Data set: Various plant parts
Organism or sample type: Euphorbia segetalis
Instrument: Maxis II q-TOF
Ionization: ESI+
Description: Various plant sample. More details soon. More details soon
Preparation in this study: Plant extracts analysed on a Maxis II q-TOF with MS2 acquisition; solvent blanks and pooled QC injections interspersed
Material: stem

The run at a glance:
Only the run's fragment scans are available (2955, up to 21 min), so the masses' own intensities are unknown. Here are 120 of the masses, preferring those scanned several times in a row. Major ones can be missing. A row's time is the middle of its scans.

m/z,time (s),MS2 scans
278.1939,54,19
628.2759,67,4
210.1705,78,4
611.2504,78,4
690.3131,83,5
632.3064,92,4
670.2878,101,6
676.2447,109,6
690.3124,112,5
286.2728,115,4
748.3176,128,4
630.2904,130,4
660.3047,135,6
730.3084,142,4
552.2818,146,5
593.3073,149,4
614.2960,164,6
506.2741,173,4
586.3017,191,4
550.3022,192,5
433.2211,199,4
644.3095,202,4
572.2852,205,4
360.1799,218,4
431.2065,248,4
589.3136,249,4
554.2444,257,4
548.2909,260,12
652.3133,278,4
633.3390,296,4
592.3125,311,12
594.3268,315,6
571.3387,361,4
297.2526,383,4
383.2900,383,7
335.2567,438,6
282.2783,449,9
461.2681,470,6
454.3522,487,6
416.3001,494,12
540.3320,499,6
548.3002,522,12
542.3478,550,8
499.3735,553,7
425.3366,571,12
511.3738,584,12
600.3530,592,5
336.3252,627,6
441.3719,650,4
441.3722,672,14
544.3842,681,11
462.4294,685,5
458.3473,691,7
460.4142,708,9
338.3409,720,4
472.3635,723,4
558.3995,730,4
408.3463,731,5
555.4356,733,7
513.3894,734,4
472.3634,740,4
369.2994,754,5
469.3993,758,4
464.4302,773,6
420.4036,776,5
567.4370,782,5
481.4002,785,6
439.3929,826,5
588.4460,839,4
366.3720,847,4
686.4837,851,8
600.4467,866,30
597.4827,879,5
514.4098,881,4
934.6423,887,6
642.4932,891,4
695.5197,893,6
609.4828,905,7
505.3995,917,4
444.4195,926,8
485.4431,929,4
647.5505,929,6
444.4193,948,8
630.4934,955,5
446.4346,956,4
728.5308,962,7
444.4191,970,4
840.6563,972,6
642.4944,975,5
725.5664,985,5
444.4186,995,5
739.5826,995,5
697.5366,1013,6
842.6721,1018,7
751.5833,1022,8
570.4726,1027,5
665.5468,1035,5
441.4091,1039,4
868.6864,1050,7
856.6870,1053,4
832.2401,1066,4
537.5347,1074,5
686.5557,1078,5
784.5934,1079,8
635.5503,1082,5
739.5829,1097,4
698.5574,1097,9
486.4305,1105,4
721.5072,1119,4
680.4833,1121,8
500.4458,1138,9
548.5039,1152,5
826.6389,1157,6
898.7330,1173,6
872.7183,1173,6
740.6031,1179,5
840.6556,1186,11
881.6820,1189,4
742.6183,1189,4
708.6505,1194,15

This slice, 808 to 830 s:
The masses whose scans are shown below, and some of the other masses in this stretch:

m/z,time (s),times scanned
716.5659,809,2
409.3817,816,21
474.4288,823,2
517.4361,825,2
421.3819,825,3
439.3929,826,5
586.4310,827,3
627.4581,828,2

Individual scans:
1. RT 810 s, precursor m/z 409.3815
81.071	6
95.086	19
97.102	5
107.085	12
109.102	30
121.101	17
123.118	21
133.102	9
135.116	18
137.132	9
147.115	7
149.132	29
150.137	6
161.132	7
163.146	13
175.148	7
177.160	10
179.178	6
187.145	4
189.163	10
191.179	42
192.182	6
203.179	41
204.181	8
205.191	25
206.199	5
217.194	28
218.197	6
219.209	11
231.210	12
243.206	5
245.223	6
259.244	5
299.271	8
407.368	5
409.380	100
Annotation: The ion is C30H49+.
Fragment ions:
- 81.071 C6H9+
- 95.086 C7H11+
- 97.102 C7H13+
- 107.085 C8H11+
- 109.102 C8H13+
- 121.101 C9H13+
- 123.118 C9H15+
- 133.102 C10H13+
- 135.116 C10H15+
- 137.132 C10H17+
- 147.115 C11H15+
- 149.132 C11H17+
- 161.132 C12H17+
- 163.146 C12H19+
- 175.148 C13H19+
- 179.178 C13H23+
- 189.163 C14H21+
- 191.179 C14H23+
- 203.179 C15H23+
- 217.194 C16H25+
- 219.209 C16H27+
- 231.210 C17H27+
- 259.244 C19H31+
- 299.271 C22H35+
- 409.380 precursor

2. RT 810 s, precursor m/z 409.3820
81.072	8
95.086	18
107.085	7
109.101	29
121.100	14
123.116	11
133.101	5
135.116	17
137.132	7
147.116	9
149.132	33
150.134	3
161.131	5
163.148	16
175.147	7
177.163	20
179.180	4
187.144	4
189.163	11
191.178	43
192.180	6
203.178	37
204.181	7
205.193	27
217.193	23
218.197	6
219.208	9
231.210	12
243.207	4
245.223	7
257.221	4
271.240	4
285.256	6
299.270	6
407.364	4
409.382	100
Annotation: The ion is C30H49+.
Fragment ions:
- 95.086 C7H11+
- 107.085 C8H11+
- 109.101 C8H13+
- 121.100 C9H13+
- 123.116 C9H15+
- 133.101 C10H13+
- 135.116 C10H15+
- 137.132 C10H17+
- 147.116 C11H15+
- 149.132 C11H17+
- 161.131 C12H17+
- 163.148 C12H19+
- 175.147 C13H19+
- 177.163 C13H21+
- 179.180 C13H23+
- 189.163 C14H21+
- 191.178 C14H23+
- 203.178 C15H23+
- 205.193 C15H25+
- 217.193 C16H25+
- 231.210 C17H27+
- 245.223 C18H29+
- 271.240 C20H31+
- 285.256 C21H33+
- 299.270 C22H35+
- 409.382 precursor

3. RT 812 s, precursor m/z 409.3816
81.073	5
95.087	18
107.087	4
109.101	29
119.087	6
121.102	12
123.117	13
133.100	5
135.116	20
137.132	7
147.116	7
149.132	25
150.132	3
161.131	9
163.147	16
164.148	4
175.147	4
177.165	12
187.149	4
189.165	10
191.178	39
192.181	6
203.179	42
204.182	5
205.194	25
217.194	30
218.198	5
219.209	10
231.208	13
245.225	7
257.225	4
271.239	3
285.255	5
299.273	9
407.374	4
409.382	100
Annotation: The ion is C30H49+.
Fragment ions:
- 95.087 C7H11+
- 107.087 C8H11+
- 109.101 C8H13+
- 119.087 C9H11+
- 121.102 C9H13+
- 123.117 C9H15+
- 133.100 C10H13+
- 135.116 C10H15+
- 137.132 C10H17+
- 147.116 C11H15+
- 149.132 C11H17+
- 161.131 C12H17+
- 163.147 C12H19+
- 175.147 C13H19+
- 177.165 C13H21+
- 187.149 C14H19+
- 189.165 C14H21+
- 191.178 C14H23+
- 203.179 C15H23+
- 205.194 C15H25+
- 217.194 C16H25+
- 219.209 C16H27+
- 231.208 C17H27+
- 245.225 C18H29+
- 257.225 C19H29+
- 271.239 C20H31+
- 285.255 C21H33+
- 299.273 C22H35+
- 409.382 precursor

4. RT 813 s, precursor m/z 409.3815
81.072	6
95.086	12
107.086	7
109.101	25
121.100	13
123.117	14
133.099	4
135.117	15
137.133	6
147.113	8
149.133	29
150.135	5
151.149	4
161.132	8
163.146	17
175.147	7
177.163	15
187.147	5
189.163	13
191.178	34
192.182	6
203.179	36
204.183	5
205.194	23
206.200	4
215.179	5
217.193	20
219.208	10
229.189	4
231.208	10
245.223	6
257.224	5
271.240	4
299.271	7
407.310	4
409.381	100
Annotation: The ion is C30H49+.
Fragment ions:
- 81.072 C6H9+
- 95.086 C7H11+
- 107.086 C8H11+
- 109.101 C8H13+
- 121.100 C9H13+
- 123.117 C9H15+
- 133.099 C10H13+
- 135.117 C10H15+
- 137.133 C10H17+
- 149.133 C11H17+
- 151.149 C11H19+
- 161.132 C12H17+
- 163.146 C12H19+
- 175.147 C13H19+
- 177.163 C13H21+
- 187.147 C14H19+
- 189.163 C14H21+
- 191.178 C14H23+
- 203.179 C15H23+
- 205.194 C15H25+
- 215.179 C16H23+
- 217.193 C16H25+
- 219.208 C16H27+
- 231.208 C17H27+
- 257.224 C19H29+
- 271.240 C20H31+
- 299.271 C22H35+
- 409.381 precursor

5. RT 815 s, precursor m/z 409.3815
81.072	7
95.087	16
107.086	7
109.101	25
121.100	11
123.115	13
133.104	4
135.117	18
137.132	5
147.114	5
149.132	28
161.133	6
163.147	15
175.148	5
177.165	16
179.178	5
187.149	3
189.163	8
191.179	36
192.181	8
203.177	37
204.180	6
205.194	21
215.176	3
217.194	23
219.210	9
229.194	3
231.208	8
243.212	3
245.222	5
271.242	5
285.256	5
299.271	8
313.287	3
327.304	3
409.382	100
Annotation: The ion is C30H49+.
Fragment ions:
- 95.087 C7H11+
- 107.086 C8H11+
- 109.101 C8H13+
- 121.100 C9H13+
- 123.115 C9H15+
- 135.117 C10H15+
- 137.132 C10H17+
- 149.132 C11H17+
- 161.133 C12H17+
- 163.147 C12H19+
- 175.148 C13H19+
- 177.165 C13H21+
- 179.178 C13H23+
- 187.149 C14H19+
- 189.163 C14H21+
- 191.179 C14H23+
- 203.177 C15H23+
- 205.194 C15H25+
- 217.194 C16H25+
- 219.210 C16H27+
- 229.194 C17H25+
- 231.208 C17H27+
- 243.212 C18H27+
- 271.242 C20H31+
- 285.256 C21H33+
- 299.271 C22H35+
- 313.287 C23H37+ (C7H12 lost)
- 327.304 C24H39+ (C6H10 lost)
- 409.382 precursor

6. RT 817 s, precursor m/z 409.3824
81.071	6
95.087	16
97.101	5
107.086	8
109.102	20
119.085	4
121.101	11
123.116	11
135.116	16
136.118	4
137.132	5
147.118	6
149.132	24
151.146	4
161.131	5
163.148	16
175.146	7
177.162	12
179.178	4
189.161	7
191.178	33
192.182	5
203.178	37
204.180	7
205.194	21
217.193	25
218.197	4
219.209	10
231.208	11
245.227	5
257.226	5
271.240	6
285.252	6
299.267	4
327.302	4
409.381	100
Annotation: The ion is C30H49+.
Fragment ions:
- 81.071 C6H9+
- 95.087 C7H11+
- 97.101 C7H13+
- 107.086 C8H11+
- 109.102 C8H13+
- 119.085 C9H11+
- 121.101 C9H13+
- 123.116 C9H15+
- 135.116 C10H15+
- 137.132 C10H17+
- 147.118 C11H15+
- 149.132 C11H17+
- 151.146 C11H19+
- 161.131 C12H17+
- 163.148 C12H19+
- 175.146 C13H19+
- 177.162 C13H21+
- 179.178 C13H23+
- 191.178 C14H23+
- 203.178 C15H23+
- 205.194 C15H25+
- 217.193 C16H25+
- 219.209 C16H27+
- 231.208 C17H27+
- 245.227 C18H29+
- 257.226 C19H29+
- 271.240 C20H31+
- 327.302 C24H39+ (C6H10 lost)
- 409.381 precursor

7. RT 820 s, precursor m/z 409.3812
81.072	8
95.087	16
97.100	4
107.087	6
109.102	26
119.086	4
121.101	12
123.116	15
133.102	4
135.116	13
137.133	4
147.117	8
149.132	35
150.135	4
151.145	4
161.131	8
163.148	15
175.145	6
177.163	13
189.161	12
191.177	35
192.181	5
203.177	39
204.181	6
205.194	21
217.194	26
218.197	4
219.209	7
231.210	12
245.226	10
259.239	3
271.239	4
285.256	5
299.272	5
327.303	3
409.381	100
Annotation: The ion is C30H49+.
Fragment ions:
- 95.087 C7H11+
- 97.100 C7H13+
- 107.087 C8H11+
- 109.102 C8H13+
- 119.086 C9H11+
- 121.101 C9H13+
- 123.116 C9H15+
- 133.102 C10H13+
- 135.116 C10H15+
- 137.133 C10H17+
- 147.117 C11H15+
- 149.132 C11H17+
- 161.131 C12H17+
- 163.148 C12H19+
- 177.163 C13H21+
- 191.177 C14H23+
- 203.177 C15H23+
- 205.194 C15H25+
- 217.194 C16H25+
- 219.209 C16H27+
- 231.210 C17H27+
- 245.226 C18H29+
- 259.239 C19H31+
- 271.239 C20H31+
- 285.256 C21H33+
- 299.272 C22H35+
- 327.303 C24H39+ (C6H10 lost)
- 409.381 precursor

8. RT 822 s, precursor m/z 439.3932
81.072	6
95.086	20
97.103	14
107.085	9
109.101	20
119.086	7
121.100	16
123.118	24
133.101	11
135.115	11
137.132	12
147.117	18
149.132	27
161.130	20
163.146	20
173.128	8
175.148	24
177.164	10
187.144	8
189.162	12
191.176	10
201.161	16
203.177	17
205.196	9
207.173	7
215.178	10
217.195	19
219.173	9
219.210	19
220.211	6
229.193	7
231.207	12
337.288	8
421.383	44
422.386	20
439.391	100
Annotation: The ion is C31H51O+. Class: Prenol lipids.
Fragment ions:
- 95.086 C7H11+
- 107.085 C8H11+
- 109.101 C8H13+
- 119.086 C9H11+
- 121.100 C9H13+
- 123.118 C9H15+
- 133.101 C10H13+
- 135.115 C10H15+
- 137.132 C10H17+
- 147.117 C11H15+
- 149.132 C11H17+
- 161.130 C12H17+
- 163.146 C12H19+
- 175.148 C13H19+
- 177.164 C13H21+
- 189.162 C14H21+
- 201.161 C15H21+
- 203.177 C15H23+
- 205.196 C15H25+
- 207.173 C14H23O+
- 215.178 C16H23+
- 217.195 C16H25+
- 219.173 C15H23O+
- 219.210 C16H27+
- 229.193 C17H25+
- 337.288 C25H37+
- 421.383 C31H49+ (H2O lost)
- 439.391 precursor

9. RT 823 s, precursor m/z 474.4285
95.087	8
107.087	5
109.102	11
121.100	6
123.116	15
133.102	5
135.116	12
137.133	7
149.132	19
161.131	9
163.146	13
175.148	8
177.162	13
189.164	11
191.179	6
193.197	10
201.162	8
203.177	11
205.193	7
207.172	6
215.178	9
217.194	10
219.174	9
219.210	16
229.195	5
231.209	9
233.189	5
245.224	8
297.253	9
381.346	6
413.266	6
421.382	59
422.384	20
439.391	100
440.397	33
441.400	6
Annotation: Mass differences fit H2O + NH3 to 439.391. Ranked ion formulas (unconfirmed): C31H56NO2+, score 0.64. The first would be C31H55NO2 as [M+H]+. If C31H56NO2+: assigned ions: 439.391 C31H51O+, 421.382 C31H49+, 245.224 C18H29+, 233.189 C16H25O+, 231.209 C17H27+, 229.195 C17H25+, 219.210 C16H27+, 219.174 C15H23O+, 217.194 C16H25+, 215.178 C16H23+, 207.172 C14H23O+, 205.193 C15H25+, 203.177 C15H23+, 201.162 C15H21+, 193.197 C14H25+, 191.179 C14H23+, 189.164 C14H21+, 177.162 C13H21+, 175.148 C13H19+, 163.146 C12H19+, 161.131 C12H17+, 149.132 C11H17+, 137.133 C10H17+, 135.116 C10H15+, 133.102 C10H13+, 123.116 C9H15+, 121.100 C9H13+, 109.102 C8H13+, 107.087 C8H11+, 95.087 C7H11+. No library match.

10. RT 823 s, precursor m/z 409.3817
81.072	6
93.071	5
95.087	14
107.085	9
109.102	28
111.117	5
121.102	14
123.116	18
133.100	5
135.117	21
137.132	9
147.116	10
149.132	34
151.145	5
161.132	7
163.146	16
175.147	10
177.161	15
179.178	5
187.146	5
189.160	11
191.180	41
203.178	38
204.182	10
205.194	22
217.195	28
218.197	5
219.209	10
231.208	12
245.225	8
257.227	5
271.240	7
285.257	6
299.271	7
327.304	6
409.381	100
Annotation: The ion is C30H49+.
Fragment ions:
- 93.071 C7H9+
- 95.087 C7H11+
- 107.085 C8H11+
- 109.102 C8H13+
- 111.117 C8H15+
- 121.102 C9H13+
- 123.116 C9H15+
- 133.100 C10H13+
- 135.117 C10H15+
- 137.132 C10H17+
- 147.116 C11H15+
- 149.132 C11H17+
- 161.132 C12H17+
- 175.147 C13H19+
- 177.161 C13H21+
- 179.178 C13H23+
- 187.146 C14H19+
- 191.180 C14H23+
- 203.178 C15H23+
- 205.194 C15H25+
- 217.195 C16H25+
- 219.209 C16H27+
- 231.208 C17H27+
- 245.225 C18H29+
- 257.227 C19H29+
- 271.240 C20H31+
- 285.257 C21H33+
- 299.271 C22H35+
- 327.304 C24H39+ (C6H10 lost)
- 409.381 precursor

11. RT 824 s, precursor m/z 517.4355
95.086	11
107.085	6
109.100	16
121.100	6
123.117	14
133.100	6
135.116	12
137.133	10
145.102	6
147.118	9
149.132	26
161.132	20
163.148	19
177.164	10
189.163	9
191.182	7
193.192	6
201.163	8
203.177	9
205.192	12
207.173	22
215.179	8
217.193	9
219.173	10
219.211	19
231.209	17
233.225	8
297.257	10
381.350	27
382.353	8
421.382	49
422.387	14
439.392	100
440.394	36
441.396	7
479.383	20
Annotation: Tentative composition C32H57N2O3+. Another ion of the same compound would help confirm this.
Fragment ions:
- 95.086 C7H11+
- 107.085 C8H11+
- 109.100 C8H13+
- 121.100 C9H13+
- 123.117 C9H15+
- 133.100 C10H13+
- 135.116 C10H15+
- 137.133 C10H17+
- 145.102 C11H13+
- 147.118 C11H15+
- 149.132 C11H17+
- 161.132 C12H17+
- 163.148 C12H19+
- 177.164 C13H21+
- 189.163 C14H21+
- 201.163 C15H21+
- 207.173 C14H23O+
- 215.179 C16H23+
- 219.173 C15H23O+
- 219.211 C16H27+
- 233.225 C17H29+
- 297.257 C22H33+

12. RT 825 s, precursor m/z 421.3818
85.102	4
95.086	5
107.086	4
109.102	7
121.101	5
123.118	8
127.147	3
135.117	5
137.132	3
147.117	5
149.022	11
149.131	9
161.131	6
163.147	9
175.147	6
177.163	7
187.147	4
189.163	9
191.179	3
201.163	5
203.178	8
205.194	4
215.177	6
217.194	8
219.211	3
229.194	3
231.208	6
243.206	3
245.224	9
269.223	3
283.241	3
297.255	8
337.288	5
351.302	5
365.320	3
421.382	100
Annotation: The ion is C31H49+.
Fragment ions:
- 85.102 C6H13+
- 95.086 C7H11+
- 107.086 C8H11+
- 109.102 C8H13+
- 121.101 C9H13+
- 123.118 C9H15+
- 127.147 C9H19+
- 135.117 C10H15+
- 137.132 C10H17+
- 147.117 C11H15+
- 149.131 C11H17+
- 161.131 C12H17+
- 163.147 C12H19+
- 175.147 C13H19+
- 177.163 C13H21+
- 187.147 C14H19+
- 189.163 C14H21+
- 191.179 C14H23+
- 201.163 C15H21+
- 203.178 C15H23+
- 205.194 C15H25+
- 215.177 C16H23+
- 217.194 C16H25+
- 219.211 C16H27+
- 229.194 C17H25+
- 231.208 C17H27+
- 245.224 C18H29+
- 269.223 C20H29+
- 283.241 C21H31+
- 297.255 C22H33+
- 337.288 C25H37+ (C6H12 lost)
- 351.302 C26H39+ (C5H10 lost)
- 365.320 C27H41+ (C4H8 lost)
- 421.382 precursor

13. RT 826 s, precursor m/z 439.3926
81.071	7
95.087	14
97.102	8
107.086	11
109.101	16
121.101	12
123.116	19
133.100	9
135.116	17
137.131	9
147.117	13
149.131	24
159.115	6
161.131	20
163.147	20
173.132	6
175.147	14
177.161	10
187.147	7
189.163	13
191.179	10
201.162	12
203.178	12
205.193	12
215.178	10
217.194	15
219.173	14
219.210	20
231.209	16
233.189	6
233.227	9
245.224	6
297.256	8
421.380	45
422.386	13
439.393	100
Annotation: The ion is C31H51O+. Class: Prenol lipids.
Fragment ions:
- 81.071 C6H9+
- 95.087 C7H11+
- 97.102 C7H13+
- 107.086 C8H11+
- 109.101 C8H13+
- 121.101 C9H13+
- 123.116 C9H15+
- 133.100 C10H13+
- 135.116 C10H15+
- 137.131 C10H17+
- 147.117 C11H15+
- 149.131 C11H17+
- 159.115 C12H15+
- 161.131 C12H17+
- 163.147 C12H19+
- 173.132 C13H17+
- 175.147 C13H19+
- 177.161 C13H21+
- 187.147 C14H19+
- 189.163 C14H21+
- 191.179 C14H23+
- 201.162 C15H21+
- 203.178 C15H23+
- 205.193 C15H25+
- 215.178 C16H23+
- 217.194 C16H25+
- 219.173 C15H23O+
- 219.210 C16H27+
- 231.209 C17H27+
- 233.189 C16H25O+
- 233.227 C17H29+
- 245.224 C18H29+
- 297.256 C22H33+
- 421.380 C31H49+ (H2O lost)
- 439.393 precursor

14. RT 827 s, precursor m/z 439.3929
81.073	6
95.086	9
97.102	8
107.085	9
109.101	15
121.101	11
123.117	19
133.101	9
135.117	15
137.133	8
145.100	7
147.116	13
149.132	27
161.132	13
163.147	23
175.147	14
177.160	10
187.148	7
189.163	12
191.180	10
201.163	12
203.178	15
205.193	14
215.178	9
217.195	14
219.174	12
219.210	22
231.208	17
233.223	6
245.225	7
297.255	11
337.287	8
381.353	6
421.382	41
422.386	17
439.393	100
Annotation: The ion is C31H51O+. Class: Prenol lipids.
Fragment ions:
- 95.086 C7H11+
- 97.102 C7H13+
- 107.085 C8H11+
- 109.101 C8H13+
- 121.101 C9H13+
- 123.117 C9H15+
- 133.101 C10H13+
- 135.117 C10H15+
- 137.133 C10H17+
- 145.100 C11H13+
- 147.116 C11H15+
- 149.132 C11H17+
- 161.132 C12H17+
- 163.147 C12H19+
- 175.147 C13H19+
- 187.148 C14H19+
- 189.163 C14H21+
- 191.180 C14H23+
- 201.163 C15H21+
- 203.178 C15H23+
- 205.193 C15H25+
- 215.178 C16H23+
- 217.195 C16H25+
- 219.174 C15H23O+
- 219.210 C16H27+
- 231.208 C17H27+
- 233.223 C17H29+
- 245.225 C18H29+
- 297.255 C22H33+
- 337.287 C25H37+
- 381.353 C28H45+ (C3H6O lost)
- 421.382 C31H49+ (H2O lost)
- 439.393 precursor

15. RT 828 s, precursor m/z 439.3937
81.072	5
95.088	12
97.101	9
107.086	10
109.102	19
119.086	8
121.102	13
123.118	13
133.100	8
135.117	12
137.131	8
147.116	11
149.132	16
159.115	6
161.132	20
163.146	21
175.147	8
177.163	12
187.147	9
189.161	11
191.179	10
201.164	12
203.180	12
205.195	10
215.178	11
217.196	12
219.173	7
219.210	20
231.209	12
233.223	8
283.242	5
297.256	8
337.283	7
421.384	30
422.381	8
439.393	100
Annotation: The ion is C31H51O+. Class: Prenol lipids.
Fragment ions:
- 81.072 C6H9+
- 97.101 C7H13+
- 107.086 C8H11+
- 109.102 C8H13+
- 119.086 C9H11+
- 121.102 C9H13+
- 123.118 C9H15+
- 133.100 C10H13+
- 135.117 C10H15+
- 137.131 C10H17+
- 147.116 C11H15+
- 149.132 C11H17+
- 159.115 C12H15+
- 161.132 C12H17+
- 163.146 C12H19+
- 175.147 C13H19+
- 177.163 C13H21+
- 187.147 C14H19+
- 189.161 C14H21+
- 191.179 C14H23+
- 201.164 C15H21+
- 203.180 C15H23+
- 205.195 C15H25+
- 215.178 C16H23+
- 217.196 C16H25+
- 219.173 C15H23O+
- 219.210 C16H27+
- 231.209 C17H27+
- 283.242 C21H31+
- 297.256 C22H33+
- 421.384 C31H49+ (H2O lost)
- 439.393 precursor

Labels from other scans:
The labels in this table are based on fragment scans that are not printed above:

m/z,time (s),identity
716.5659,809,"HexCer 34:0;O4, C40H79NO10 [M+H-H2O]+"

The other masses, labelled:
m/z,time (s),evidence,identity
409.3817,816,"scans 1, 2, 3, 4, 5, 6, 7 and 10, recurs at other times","C30H49+ (perhaps background, or a peak's tail)"
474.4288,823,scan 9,unknown
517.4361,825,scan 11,tentatively C32H57N2O3+
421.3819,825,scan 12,C31H49+
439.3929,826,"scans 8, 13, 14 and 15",C31H51O+
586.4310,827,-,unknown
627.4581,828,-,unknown